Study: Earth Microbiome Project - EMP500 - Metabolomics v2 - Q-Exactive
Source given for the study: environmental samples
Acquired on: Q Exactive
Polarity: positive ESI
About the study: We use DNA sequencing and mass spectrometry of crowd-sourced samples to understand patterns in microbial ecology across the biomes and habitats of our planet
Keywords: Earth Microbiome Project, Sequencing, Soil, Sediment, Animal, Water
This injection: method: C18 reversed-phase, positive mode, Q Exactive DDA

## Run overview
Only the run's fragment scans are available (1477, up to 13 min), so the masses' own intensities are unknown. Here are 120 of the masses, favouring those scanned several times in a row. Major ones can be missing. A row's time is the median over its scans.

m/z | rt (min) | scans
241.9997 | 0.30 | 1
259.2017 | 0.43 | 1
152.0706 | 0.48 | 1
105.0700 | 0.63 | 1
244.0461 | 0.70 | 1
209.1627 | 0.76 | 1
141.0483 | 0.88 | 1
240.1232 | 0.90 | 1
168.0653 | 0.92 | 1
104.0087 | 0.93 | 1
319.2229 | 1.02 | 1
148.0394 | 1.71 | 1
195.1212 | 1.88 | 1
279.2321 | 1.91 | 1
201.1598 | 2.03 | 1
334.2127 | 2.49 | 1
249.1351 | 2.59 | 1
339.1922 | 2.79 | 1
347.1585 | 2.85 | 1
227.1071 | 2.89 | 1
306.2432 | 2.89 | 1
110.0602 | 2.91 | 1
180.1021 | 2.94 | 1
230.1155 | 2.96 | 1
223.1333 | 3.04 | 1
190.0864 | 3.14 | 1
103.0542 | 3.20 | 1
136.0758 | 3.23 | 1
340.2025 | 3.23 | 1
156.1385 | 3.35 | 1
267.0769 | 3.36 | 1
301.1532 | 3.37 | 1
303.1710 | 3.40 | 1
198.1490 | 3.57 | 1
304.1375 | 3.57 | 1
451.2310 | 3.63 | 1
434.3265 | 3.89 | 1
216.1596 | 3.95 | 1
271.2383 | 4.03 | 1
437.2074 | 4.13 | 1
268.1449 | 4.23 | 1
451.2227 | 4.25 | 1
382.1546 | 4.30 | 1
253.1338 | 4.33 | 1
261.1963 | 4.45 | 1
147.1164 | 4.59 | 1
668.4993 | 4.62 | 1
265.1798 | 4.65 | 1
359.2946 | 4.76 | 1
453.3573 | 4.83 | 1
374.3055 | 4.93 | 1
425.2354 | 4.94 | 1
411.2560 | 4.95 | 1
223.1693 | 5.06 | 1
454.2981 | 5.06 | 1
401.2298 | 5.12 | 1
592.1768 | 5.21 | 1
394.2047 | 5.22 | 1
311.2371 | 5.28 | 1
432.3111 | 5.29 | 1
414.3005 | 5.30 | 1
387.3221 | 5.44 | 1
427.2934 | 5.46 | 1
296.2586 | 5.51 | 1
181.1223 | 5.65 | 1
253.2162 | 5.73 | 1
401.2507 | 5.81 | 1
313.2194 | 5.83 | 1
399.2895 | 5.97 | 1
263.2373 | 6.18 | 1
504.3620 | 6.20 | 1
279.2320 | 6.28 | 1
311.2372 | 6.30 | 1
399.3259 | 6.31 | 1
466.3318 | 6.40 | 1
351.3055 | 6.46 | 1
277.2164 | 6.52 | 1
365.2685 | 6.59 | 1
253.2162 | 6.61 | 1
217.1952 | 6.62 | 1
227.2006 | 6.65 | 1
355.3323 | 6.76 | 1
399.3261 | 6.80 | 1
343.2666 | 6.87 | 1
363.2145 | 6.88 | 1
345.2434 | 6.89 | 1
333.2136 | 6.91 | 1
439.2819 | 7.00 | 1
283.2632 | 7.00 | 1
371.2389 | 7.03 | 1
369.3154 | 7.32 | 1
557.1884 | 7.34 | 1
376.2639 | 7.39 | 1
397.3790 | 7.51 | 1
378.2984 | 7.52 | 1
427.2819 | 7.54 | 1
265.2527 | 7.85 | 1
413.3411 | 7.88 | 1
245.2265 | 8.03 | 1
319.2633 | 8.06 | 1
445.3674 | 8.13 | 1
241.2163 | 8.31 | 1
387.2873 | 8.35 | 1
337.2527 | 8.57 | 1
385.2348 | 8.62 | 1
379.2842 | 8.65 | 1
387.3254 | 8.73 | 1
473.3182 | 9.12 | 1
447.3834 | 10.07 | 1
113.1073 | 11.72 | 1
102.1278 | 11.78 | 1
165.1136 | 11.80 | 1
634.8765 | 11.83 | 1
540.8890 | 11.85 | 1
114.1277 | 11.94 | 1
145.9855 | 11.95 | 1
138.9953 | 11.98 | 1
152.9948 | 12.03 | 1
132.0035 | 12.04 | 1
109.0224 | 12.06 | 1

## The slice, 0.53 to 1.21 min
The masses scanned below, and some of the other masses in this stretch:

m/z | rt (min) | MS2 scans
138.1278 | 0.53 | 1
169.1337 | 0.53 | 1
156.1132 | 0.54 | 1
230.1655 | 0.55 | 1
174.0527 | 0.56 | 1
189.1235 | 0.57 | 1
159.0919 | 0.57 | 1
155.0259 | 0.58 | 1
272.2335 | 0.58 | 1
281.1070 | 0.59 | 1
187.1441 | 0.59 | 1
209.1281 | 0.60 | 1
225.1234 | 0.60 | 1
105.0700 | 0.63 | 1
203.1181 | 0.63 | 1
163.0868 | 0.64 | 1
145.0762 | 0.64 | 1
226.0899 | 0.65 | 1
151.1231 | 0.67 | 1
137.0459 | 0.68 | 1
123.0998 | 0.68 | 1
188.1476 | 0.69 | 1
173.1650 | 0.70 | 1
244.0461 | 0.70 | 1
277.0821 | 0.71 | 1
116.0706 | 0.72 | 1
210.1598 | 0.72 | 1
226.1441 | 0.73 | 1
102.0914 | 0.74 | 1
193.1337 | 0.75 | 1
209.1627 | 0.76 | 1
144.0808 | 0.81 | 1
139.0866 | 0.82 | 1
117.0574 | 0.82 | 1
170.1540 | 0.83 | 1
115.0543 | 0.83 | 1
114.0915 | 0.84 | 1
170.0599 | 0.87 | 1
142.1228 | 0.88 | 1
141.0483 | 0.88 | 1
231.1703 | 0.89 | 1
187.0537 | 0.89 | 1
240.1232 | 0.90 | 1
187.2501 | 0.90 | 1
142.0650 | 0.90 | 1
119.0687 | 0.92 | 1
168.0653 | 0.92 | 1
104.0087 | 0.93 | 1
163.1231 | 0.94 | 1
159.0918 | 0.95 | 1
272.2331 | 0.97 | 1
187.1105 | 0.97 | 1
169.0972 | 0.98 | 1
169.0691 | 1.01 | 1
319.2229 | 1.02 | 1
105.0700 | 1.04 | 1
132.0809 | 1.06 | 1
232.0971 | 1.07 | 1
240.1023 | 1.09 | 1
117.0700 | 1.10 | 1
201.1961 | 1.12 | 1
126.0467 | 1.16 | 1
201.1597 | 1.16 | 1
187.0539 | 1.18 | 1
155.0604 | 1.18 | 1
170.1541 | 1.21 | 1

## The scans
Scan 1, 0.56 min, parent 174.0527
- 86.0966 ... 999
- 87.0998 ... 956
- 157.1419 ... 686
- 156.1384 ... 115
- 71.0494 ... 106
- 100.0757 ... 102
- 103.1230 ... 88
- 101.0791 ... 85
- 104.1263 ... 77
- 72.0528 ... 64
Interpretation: The ion is C8H9NNaO2+. Another ion of the same compound would help confirm this. Much of the strong signal is not assigned to this ion.

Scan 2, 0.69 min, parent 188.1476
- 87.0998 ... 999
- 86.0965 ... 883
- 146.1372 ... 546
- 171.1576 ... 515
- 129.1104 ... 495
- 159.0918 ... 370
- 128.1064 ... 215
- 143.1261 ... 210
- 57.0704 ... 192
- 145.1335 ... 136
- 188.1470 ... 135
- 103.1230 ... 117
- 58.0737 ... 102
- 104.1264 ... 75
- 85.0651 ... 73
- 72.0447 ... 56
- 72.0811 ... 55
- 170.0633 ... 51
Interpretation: The ion is C9H19N2O2+. The selected precursor is its M+1 isotope peak.

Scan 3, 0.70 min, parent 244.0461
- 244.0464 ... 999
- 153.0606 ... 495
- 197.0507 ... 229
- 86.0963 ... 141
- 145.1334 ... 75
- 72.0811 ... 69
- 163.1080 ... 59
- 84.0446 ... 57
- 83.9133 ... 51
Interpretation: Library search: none. Tentative formulas, best first: C10H14NO2S2+ 0.87. Top candidate: [M+H]+ of C10H13NO2S2. Under C10H14NO2S2+: fragments: 84.0446 C4H6NO+, 72.0811 C4H10N+.

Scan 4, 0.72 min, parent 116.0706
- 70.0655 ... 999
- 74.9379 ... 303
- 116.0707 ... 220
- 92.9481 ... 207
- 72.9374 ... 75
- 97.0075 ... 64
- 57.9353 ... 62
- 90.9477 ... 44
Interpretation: [M+H]+ of C5H9NO2; best candidate, uncertain: Proline, O=C(O)C1CCCN1. Estimated probability 0.66. Class: Carboxylic acids and derivatives.
Annotated peaks: 70.0655 C4H8N+ (loss of CH2O2); 116.0707 C5H10NO2+ (precursor)
Possible structures for C5H9NO2 [M+H]+ (probability): Proline, O=C(O)C1CCCN1 (66%); something else (34%)

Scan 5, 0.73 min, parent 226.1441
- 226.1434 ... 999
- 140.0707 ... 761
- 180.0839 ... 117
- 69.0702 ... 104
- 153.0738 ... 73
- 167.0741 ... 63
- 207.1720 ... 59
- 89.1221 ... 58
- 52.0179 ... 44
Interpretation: Tentative composition C12H20NO3+. Estimated probability 0.88.
Annotated peaks: 52.0179 C3H2N+ (loss of C9H18O3); 69.0702 C5H9+ (loss of C7H11NO3); 140.0707 C7H10NO2+ (loss of C5H10O); 226.1434 C12H20NO3+ (precursor)
Possible structures for C12H20NO3 [M]+ (probability): CCc1c(O)c(O)cc[n+]1C(CO)C(C)C (22%); something else (78%)

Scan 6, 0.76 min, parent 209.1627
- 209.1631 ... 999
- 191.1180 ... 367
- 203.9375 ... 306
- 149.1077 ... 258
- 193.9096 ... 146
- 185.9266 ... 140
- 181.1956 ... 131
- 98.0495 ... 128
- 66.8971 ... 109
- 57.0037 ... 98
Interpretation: The ion is C10H22N2NaO+. Another ion of the same compound would help confirm this.

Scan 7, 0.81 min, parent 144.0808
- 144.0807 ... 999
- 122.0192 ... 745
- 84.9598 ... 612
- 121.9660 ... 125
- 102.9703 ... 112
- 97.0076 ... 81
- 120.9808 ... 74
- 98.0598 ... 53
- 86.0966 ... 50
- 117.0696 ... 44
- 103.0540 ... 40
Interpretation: Tentative composition C10H10N+. A better scan would help confirm this. Much of the strong signal is not assigned to this ion.

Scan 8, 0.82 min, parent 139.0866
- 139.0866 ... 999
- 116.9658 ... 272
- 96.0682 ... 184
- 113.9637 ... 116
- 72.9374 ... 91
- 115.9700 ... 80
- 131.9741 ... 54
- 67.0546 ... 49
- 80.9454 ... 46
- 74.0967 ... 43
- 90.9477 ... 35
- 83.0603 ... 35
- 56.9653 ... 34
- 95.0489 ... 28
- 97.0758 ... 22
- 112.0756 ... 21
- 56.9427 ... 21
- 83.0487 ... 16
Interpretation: Tentative composition C7H11N2O+.

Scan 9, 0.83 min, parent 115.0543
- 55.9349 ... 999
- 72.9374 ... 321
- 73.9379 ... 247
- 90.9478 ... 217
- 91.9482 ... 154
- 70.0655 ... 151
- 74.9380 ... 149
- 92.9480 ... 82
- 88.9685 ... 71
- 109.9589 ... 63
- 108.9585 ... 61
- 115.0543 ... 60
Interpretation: Reads as inorganic or metal-containing ion. Estimated probability 0.80.

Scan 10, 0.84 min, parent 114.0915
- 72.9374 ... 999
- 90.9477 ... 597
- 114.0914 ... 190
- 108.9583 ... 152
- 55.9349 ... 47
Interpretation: Tentative composition C6H12NO+. Much of the strong signal is not assigned to this ion.

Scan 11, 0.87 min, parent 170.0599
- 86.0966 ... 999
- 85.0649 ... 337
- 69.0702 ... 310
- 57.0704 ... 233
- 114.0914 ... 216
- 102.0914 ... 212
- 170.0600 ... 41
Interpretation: The ion is C11H8NO+. A better scan would help confirm this. Much of the strong signal is not assigned to this ion.

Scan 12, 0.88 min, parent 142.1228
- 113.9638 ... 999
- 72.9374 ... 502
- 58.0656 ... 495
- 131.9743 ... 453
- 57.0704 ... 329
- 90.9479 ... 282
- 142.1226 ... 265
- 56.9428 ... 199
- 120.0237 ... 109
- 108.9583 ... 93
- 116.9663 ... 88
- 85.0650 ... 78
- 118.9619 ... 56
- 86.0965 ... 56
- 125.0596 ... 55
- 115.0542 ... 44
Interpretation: C8H16NO+; most likely C8H15NO as [M+H]+. No structure assigned. Much of the strong signal is not assigned to this ion.

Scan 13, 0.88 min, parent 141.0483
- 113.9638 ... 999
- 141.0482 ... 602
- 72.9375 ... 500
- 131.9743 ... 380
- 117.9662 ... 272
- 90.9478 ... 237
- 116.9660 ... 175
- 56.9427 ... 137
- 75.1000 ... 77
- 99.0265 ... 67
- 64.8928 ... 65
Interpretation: Tentative composition C6H9N2S+. Possibly formed in the source. Much of the strong signal is not assigned to this ion.

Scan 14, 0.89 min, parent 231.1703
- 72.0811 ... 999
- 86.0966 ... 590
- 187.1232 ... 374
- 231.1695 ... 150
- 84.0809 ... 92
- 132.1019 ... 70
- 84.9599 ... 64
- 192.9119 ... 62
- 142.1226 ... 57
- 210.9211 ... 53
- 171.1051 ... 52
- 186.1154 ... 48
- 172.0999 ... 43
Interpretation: C11H23N2O3+; most likely C11H22N2O3 as [M+H]+. No structure assigned. Estimated probability 0.94. Class: Carboxylic acids and derivatives.
Annotated peaks: 72.0811 C4H10N+ (loss of C7H13NO3); 84.0809 C5H10N+ (loss of C6H13NO3); 86.0966 C5H12N+ (loss of C6H11NO3); 132.1019 C6H14NO2+ (loss of C5H9NO); 142.1226 C8H16NO+ (loss of C3H7NO2); 231.1695 C11H23N2O3+ (precursor)
Possible structures for C11H22N2O3 [M+H]+ (probability): Valylleucine, CC(C)CC(NC(=O)C(N)C(C)C)C(=O)O (18%); ValylIsoleucine, CCC(C)C(NC(=O)C(N)C(C)C)C(=O)O (8%); something else (74%)

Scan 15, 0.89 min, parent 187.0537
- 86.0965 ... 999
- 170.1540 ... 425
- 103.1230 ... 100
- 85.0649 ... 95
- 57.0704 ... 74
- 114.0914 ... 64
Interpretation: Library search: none. No confident formula. Small ions: 85.0649 C5H9O+, 57.0704 C4H9+.

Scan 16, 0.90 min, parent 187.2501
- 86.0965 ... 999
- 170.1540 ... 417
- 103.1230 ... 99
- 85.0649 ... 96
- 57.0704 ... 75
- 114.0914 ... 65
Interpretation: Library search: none. No confident formula.

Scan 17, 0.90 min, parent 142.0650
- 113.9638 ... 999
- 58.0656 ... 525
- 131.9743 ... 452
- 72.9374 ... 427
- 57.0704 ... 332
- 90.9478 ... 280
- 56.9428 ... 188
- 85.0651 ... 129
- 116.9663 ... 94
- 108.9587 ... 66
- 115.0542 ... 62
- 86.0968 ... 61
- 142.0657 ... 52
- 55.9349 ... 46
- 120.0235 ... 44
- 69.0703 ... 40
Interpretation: The ion is C10H8N+. A better scan would help confirm this. Much of the strong signal is not assigned to this ion.

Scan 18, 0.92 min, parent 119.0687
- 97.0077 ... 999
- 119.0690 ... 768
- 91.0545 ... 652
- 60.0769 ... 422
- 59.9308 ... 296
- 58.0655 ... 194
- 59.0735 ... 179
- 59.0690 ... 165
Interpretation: Tentative composition C8H8N+. The selected precursor is its M+1 isotope peak.

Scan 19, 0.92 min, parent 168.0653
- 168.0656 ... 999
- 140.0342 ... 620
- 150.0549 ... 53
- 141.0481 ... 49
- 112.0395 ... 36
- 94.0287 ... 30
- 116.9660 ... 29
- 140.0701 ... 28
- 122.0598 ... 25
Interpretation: The ion is C8H10NO3+. Estimated probability 1.00.
Annotated peaks: 94.0287 C5H4NO+ (loss of C3H6O2); 112.0395 C5H6NO2+ (loss of C3H4O); 122.0598 C7H8NO+ (loss of CH2O2); 140.0342 C6H6NO3+ (loss of C2H4); 140.0701 C7H10NO2+ (loss of CO); 150.0549 C8H8NO2+ (loss of H2O); 168.0656 C8H10NO3+ (precursor)

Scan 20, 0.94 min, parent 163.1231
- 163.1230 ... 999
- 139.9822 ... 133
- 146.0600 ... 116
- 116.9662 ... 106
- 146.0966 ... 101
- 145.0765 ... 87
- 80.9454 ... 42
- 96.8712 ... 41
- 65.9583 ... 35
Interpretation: Tentative composition C10H15N2+.

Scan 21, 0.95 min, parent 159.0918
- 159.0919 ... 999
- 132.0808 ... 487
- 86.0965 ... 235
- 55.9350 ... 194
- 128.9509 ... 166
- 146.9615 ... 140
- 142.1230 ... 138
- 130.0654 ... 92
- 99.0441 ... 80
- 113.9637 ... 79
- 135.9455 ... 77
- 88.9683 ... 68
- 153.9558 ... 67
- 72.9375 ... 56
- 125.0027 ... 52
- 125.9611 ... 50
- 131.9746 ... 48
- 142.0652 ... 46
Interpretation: The ion is C10H11N2+.

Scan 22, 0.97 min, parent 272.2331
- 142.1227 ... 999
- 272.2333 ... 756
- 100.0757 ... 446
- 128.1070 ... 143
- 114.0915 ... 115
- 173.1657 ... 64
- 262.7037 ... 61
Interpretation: The ion is C14H30N3O2+. Estimated probability 0.97.
Annotated peaks: 100.0757 C5H10NO+ (loss of C9H20N2O); 114.0915 C6H12NO+ (loss of C8H18N2O); 128.1070 C7H14NO+ (loss of C7H16N2O); 142.1227 C8H16NO+ (loss of C6H14N2O); 173.1657 C9H21N2O+ (loss of C5H9NO); 272.2333 C14H30N3O2+ (precursor)

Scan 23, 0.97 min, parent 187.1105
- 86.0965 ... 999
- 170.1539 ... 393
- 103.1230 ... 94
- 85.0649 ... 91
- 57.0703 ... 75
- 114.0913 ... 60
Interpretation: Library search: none. No confident formula. Small ions: 85.0649 C5H9O+, 57.0703 C4H9+.

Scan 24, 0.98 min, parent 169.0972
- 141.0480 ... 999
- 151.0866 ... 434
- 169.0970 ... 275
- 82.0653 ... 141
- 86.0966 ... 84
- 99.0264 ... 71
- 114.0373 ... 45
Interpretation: C8H13N2O2+; most likely C8H12N2O2 as [M+H]+. No structure assigned.

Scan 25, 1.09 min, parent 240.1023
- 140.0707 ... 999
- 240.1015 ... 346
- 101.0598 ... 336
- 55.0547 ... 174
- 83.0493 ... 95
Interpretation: Tentative composition C15H14NO2+. Another ion of the same compound would help confirm this. Estimated probability 0.80.
Annotated peaks: 55.0547 C4H7+ (loss of C11H7NO2); 83.0493 C5H7O+ (loss of C10H7NO); 101.0598 C5H9O2+ (loss of C10H5N); 140.0707 C7H10NO2+ (loss of C8H4); 240.1015 C15H14NO2+ (precursor)

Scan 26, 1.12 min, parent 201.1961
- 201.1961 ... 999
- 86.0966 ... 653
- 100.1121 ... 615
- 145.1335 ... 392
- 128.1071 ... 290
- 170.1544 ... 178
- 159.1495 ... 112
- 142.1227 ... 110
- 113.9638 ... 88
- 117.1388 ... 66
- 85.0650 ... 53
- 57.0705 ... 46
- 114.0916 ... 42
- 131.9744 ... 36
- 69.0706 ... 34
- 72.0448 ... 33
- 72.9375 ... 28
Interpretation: C11H25N2O+; most likely C11H24N2O as [M+H]+. No structure assigned. Estimated probability 0.99.
Annotated peaks: 57.0705 C4H9+ (loss of C7H16N2O); 69.0706 C5H9+ (loss of C6H16N2O); 72.0448 C3H6NO+ (loss of C8H19N); 85.0650 C5H9O+ (loss of C6H16N2); 86.0966 C5H12N+ (loss of C6H13NO); 100.1121 C6H14N+ (loss of C5H11NO); 114.0916 C6H12NO+ (loss of C5H13N); 117.1388 C6H17N2+ (loss of C5H8O); 128.1071 C7H14NO+ (loss of C4H11N); 142.1227 C8H16NO+ (loss of C3H9N); 145.1335 C7H17N2O+ (loss of C4H8); 159.1495 C8H19N2O+ (loss of C3H6); 170.1544 C10H20NO+ (loss of CH5N); 201.1961 C11H25N2O+ (precursor)
Possible structures for C11H24N2O [M+H]+ (probability): CCCCC(=O)NCCCCCNC (in silico) (12%); 3-methyl-N-[5-(methylamino)pentyl]butanamide, CNCCCCCNC(=O)CC(C)C (7%); something else (81%)

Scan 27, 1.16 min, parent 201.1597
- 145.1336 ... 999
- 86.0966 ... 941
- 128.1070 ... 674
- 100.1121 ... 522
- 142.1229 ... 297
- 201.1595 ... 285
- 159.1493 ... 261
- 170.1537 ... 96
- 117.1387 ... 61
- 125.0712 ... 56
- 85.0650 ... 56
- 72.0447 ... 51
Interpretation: [M+H]+ of C10H20N2O2; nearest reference CCC(=O)NCCCCCNC(C)=O, or a close isomer.
Annotated peaks: 72.0447 C3H6NO+ (loss of C7H15NO); 86.0966 C5H12N+ (loss of C5H9NO2); 128.1070 C7H14NO+ (loss of C3H7NO); 142.1229 C8H16NO+ (loss of C2H5NO); 145.1336 C7H17N2O+ (loss of C3H4O); 159.1493 C8H19N2O+ (loss of C2H2O); 201.1595 C10H21N2O2+ (precursor)

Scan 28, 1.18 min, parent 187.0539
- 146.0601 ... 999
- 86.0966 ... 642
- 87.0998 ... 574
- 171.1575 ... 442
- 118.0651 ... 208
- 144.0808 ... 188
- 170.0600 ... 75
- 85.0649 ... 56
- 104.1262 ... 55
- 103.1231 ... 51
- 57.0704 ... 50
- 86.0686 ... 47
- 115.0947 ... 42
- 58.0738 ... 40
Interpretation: The ion is C7H11N2O2S+. A better scan would help confirm this. Much of the strong signal is not assigned to this ion.

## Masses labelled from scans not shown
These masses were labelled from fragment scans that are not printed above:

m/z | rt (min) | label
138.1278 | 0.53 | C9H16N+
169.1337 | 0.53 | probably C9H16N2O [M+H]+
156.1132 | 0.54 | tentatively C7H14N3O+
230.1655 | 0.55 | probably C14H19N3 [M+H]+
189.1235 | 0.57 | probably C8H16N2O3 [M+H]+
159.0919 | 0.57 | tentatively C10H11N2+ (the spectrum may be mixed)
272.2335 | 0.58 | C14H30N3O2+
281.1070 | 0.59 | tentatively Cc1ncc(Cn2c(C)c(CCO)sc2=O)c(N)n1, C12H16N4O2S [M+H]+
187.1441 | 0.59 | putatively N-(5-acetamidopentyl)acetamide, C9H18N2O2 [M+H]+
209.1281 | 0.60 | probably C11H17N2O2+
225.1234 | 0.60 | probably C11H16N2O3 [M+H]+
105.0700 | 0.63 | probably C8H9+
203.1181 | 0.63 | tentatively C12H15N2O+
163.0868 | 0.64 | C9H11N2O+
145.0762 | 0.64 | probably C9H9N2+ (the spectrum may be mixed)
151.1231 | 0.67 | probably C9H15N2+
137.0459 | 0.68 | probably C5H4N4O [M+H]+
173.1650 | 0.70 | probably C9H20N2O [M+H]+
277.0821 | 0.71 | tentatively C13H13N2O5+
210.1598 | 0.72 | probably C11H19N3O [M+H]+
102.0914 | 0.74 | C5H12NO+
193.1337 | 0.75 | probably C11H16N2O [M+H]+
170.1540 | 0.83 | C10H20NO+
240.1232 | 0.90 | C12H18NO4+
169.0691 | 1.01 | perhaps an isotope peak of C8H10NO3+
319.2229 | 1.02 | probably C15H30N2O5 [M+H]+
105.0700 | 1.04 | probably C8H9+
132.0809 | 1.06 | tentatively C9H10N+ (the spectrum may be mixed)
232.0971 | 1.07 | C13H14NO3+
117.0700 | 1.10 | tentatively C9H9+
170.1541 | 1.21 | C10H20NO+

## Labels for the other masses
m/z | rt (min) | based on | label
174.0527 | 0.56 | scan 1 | probably C8H9NNaO2+ (the spectrum may be mixed)
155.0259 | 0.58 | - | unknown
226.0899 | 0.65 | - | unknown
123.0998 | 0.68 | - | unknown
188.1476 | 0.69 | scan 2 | perhaps an isotope peak of C9H19N2O2+
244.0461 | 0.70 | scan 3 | unknown
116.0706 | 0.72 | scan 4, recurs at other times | tentatively Proline, C5H9NO2 [M+H]+ (perhaps background, or a peak's tail)
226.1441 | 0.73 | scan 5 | tentatively C12H20NO3+
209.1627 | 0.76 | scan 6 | probably C10H22N2NaO+
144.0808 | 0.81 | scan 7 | tentatively C10H10N+ (the spectrum may be mixed)
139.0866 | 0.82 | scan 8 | tentatively C7H11N2O+
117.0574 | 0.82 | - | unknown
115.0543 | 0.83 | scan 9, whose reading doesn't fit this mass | unknown
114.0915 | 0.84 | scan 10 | tentatively C6H12NO+ (the spectrum may be mixed)
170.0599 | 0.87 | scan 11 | probably C11H8NO+ (the spectrum may be mixed)
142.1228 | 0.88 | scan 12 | probably C8H15NO [M+H]+ (the spectrum may be mixed)
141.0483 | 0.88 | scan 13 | tentatively C6H9N2S+ (the spectrum may be mixed)
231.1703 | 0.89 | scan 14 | probably C11H22N2O3 [M+H]+
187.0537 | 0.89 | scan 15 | unknown
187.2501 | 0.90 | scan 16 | unknown
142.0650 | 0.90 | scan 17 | probably C10H8N+ (the spectrum may be mixed)
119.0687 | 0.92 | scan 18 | perhaps an isotope peak of C8H8N+
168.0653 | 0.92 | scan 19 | C8H10NO3+
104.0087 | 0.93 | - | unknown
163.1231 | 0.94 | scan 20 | tentatively C10H15N2+
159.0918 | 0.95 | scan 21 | probably C10H11N2+
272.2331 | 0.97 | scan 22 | C14H30N3O2+
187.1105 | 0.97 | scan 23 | unknown
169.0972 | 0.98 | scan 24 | probably C8H12N2O2 [M+H]+
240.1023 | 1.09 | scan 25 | tentatively C15H14NO2+
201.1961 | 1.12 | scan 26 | probably C11H24N2O [M+H]+
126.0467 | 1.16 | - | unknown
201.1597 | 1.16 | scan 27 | tentatively CCC(=O)NCCCCCNC(C)=O or an isomer, C10H20N2O2 [M+H]+
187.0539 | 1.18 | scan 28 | probably C7H11N2O2S+ (the spectrum may be mixed)
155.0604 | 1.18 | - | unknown